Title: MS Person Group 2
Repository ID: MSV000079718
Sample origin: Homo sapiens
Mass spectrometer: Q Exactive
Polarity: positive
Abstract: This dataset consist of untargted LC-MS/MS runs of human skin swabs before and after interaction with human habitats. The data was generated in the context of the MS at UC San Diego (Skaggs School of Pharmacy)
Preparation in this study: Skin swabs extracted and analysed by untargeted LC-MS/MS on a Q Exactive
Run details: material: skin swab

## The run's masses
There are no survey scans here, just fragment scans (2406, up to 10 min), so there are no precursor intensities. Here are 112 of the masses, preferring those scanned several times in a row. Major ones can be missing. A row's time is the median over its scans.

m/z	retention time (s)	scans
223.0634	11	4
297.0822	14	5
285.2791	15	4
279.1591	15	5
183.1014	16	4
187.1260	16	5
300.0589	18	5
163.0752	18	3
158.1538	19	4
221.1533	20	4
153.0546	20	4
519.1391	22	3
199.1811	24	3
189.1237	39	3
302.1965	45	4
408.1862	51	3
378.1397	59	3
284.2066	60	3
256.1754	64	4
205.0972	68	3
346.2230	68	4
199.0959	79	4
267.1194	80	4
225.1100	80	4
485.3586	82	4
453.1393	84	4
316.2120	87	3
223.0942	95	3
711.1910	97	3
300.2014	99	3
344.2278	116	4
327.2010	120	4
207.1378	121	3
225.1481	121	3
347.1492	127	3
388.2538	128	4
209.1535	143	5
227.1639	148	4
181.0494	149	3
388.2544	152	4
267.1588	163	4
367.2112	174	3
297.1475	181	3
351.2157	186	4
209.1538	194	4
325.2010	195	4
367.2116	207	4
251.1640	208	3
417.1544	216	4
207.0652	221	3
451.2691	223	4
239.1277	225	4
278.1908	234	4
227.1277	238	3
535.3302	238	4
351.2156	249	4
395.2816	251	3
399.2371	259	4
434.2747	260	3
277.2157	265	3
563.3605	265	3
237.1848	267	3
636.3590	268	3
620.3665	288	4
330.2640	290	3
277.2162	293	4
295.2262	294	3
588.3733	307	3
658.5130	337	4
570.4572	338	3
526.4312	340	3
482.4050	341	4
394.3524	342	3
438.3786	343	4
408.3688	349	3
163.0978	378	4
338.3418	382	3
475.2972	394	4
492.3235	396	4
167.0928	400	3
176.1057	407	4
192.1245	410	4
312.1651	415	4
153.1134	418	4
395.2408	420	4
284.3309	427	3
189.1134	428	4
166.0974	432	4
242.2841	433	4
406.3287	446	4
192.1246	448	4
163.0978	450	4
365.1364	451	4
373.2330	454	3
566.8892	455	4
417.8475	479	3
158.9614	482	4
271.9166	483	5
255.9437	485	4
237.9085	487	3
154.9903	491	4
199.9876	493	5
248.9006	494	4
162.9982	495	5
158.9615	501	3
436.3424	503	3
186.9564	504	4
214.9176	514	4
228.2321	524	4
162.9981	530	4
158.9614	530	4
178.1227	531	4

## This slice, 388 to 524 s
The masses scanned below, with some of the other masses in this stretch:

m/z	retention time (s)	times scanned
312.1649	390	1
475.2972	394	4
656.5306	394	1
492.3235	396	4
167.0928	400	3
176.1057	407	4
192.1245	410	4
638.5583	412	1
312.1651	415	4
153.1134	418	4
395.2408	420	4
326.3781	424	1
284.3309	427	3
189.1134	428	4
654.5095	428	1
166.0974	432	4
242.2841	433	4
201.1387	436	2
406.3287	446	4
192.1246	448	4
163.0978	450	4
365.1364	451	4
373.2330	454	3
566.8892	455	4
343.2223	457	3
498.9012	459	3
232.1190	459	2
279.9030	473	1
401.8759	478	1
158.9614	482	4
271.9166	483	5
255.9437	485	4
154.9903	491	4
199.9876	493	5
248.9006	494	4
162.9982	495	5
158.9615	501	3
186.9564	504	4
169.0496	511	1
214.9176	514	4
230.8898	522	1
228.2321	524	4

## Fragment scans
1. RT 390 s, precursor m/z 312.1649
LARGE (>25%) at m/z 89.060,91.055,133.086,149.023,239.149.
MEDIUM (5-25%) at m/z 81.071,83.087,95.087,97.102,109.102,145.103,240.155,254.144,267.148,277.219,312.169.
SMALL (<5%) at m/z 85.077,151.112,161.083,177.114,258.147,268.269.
Candidate ion formulas, none certain: C12H26NO8+, score 0.71. Top candidate: [M+NH4]+ of C12H22O8. Under C12H26NO8+: fragments: 239.149 C10H23O6+, 151.112 C10H15O+, 149.023 C8H5O3+, 133.086 C6H13O3+, 109.102 C8H13+, 97.102 C7H13+, 91.055 C7H7+, 89.060 C4H9O2+.

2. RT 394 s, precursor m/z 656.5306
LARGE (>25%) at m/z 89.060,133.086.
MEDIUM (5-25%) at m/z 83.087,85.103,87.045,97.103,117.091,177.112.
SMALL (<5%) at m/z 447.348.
[M+NH4]+ of C34H70O10; a weak lead is CCCCCCCCCCCCCCCCOCCOCCOCCOCCOCCOCCOCCOCCOCCO or something close to it. Likely class: Organooxygen compounds.
Peak formulas, by exact mass: m/z 117.091 C6H13O2+; m/z 87.045 C4H7O2+

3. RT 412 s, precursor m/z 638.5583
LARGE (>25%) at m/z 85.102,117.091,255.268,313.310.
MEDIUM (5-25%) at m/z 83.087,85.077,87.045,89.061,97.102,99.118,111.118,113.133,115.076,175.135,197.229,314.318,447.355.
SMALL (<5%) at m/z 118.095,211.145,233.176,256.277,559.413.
Likely formula C35H72O8 ([M+NH4]+, ion C35H76NO8+).
Peak formulas, by exact mass: m/z 313.310 C20H41O2+; m/z 255.268 C17H35O+; m/z 175.135 C12H17N+•; m/z 117.091 C6H13O2+; m/z 113.133 C8H17+; m/z 99.118 C7H15+; m/z 85.102 C6H13+
Candidates for C35H72O8 [M+NH4]+, with the chance of each: 0.18 CCCCCCCCCCCCCCOCC(C)OCC(C)OCC(C)OCC(C)OCC(C)OCC(C)OCC(C)O (in silico); 0.82 none of these

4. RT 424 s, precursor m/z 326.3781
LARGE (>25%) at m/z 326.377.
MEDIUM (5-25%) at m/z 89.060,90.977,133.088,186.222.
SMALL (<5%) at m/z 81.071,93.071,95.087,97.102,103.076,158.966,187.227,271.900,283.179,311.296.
Ion formula probably C22H48N+.

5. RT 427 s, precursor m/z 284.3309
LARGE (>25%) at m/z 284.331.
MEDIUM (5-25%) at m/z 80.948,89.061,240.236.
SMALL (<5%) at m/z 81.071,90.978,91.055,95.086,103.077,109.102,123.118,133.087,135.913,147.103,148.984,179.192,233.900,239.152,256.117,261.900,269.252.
Likely inorganic or metal-containing ion. A better scan would help confirm this.

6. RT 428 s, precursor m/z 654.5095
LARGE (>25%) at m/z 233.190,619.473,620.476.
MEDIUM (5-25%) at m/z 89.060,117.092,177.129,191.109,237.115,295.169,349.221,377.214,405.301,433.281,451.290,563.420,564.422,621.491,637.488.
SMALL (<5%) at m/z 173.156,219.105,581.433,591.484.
Precursor loses H2O + NH3 to 619.473. Small ions: 89.060 C4H9O2+.

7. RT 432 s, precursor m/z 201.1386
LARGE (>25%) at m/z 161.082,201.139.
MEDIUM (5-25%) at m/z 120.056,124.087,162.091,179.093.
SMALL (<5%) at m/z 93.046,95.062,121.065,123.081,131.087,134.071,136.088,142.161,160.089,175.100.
Unassigned.

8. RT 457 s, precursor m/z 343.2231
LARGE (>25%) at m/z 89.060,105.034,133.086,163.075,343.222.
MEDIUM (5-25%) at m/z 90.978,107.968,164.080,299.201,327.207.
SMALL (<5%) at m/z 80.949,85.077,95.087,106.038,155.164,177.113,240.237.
Small ions: 133.086 C6H13O3+, 89.060 C4H9O2+. Candidate ion formulas, none certain: C17H31N2O5+, score 0.20.

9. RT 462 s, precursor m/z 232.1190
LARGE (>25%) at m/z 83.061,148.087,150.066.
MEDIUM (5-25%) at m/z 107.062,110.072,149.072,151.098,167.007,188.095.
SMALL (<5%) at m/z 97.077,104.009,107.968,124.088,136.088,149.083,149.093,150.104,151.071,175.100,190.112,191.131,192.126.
Candidate ion formulas, none certain: C11H14N5O+, score 0.77. Top candidate: [M+H]+ of C11H13N5O. Under C11H14N5O+: assigned ions: 151.098 C7H11N4+, 150.066 C7H8N3O+, 149.083 C7H9N4+, 148.087 C8H10N3+, 110.072 C5H8N3+, 83.061 C4H7N2+.

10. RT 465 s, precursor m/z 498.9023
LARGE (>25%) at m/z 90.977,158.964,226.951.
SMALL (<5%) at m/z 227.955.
Likely salt cluster ion.

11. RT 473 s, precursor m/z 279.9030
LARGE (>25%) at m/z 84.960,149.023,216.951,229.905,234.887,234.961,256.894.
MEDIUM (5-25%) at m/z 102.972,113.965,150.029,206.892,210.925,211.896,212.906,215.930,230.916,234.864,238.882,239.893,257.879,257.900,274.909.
Likely inorganic or metal-containing ion.

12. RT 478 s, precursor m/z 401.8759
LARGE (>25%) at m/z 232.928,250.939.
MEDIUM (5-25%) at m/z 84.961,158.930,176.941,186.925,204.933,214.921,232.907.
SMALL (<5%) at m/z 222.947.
Likely inorganic or metal-containing ion.

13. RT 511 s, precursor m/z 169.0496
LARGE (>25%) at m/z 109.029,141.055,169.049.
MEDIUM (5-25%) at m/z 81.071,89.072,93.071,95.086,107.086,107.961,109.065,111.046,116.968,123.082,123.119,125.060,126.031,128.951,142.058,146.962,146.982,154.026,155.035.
Likely formula C8H8O4 ([M+H]+, ion C8H9O4+).
Peak formulas, by exact mass: m/z 169.049 precursor; m/z 141.055 C7H9O3+; m/z 126.031 C6H6O3+•; m/z 125.060 C7H9O2+; m/z 109.029 C6H5O2+; m/z 81.071 C6H9+
Candidates for C8H8O4 [M+H]+, with the chance of each: 0.19 2,6-Dimethoxyquinone, COC1=CC(=O)C=C(OC)C1=O; 0.09 (4-methoxy-6-oxocyclohexa-1,3-dien-1-yl) formate, COC1=CC=C(OC=O)C(=O)C1; 0.72 none of these

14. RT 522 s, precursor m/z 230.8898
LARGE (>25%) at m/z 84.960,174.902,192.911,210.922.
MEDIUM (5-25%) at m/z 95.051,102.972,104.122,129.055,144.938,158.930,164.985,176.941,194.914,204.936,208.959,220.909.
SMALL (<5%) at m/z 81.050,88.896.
Likely inorganic or metal-containing ion.

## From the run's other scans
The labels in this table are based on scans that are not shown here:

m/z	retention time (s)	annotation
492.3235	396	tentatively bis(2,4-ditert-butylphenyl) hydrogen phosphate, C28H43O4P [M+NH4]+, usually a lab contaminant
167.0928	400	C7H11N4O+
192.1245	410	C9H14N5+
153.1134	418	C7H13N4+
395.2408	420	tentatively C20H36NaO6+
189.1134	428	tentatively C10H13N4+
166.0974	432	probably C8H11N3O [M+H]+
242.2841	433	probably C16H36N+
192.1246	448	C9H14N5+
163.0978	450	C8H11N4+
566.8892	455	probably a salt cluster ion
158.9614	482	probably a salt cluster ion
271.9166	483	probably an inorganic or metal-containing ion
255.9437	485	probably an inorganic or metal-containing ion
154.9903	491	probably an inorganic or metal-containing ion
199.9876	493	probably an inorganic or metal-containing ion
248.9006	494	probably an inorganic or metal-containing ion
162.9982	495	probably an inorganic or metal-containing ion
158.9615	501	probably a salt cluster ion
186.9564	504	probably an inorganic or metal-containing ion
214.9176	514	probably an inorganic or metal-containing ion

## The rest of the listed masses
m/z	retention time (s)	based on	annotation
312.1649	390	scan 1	unassigned
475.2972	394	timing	probably [M+H]+ of the molecule that gives 492.3235 (C28H43O4P), usually a lab contaminant
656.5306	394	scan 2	tentatively CCCCCCCCCCCCCCCCOCCOCCOCCOCCOCCOCCOCCOCCOCCO or an isomer, C34H70O10 [M+NH4]+, usually a lab contaminant
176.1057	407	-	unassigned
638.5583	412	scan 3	probably C35H72O8 [M+NH4]+
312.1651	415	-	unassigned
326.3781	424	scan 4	tentatively C22H48N+
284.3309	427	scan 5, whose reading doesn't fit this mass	unassigned
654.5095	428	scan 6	unassigned
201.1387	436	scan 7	unassigned
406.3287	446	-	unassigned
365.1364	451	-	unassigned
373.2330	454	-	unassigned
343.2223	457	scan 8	unassigned
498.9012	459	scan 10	probably a salt cluster ion
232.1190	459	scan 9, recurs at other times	unassigned (perhaps background, or a peak's tail)
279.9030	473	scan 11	probably an inorganic or metal-containing ion
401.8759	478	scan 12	probably an inorganic or metal-containing ion
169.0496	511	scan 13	probably C8H8O4 [M+H]+
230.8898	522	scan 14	probably an inorganic or metal-containing ion
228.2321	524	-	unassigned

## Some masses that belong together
- At 396 s, 2 masses probably come from one molecule, tentatively bis(2,4-ditert-butylphenyl) hydrogen phosphate (C28H43O4P), usually a lab contaminant: 492.3235 [M+NH4]+ and 475.2972 [M+H]+.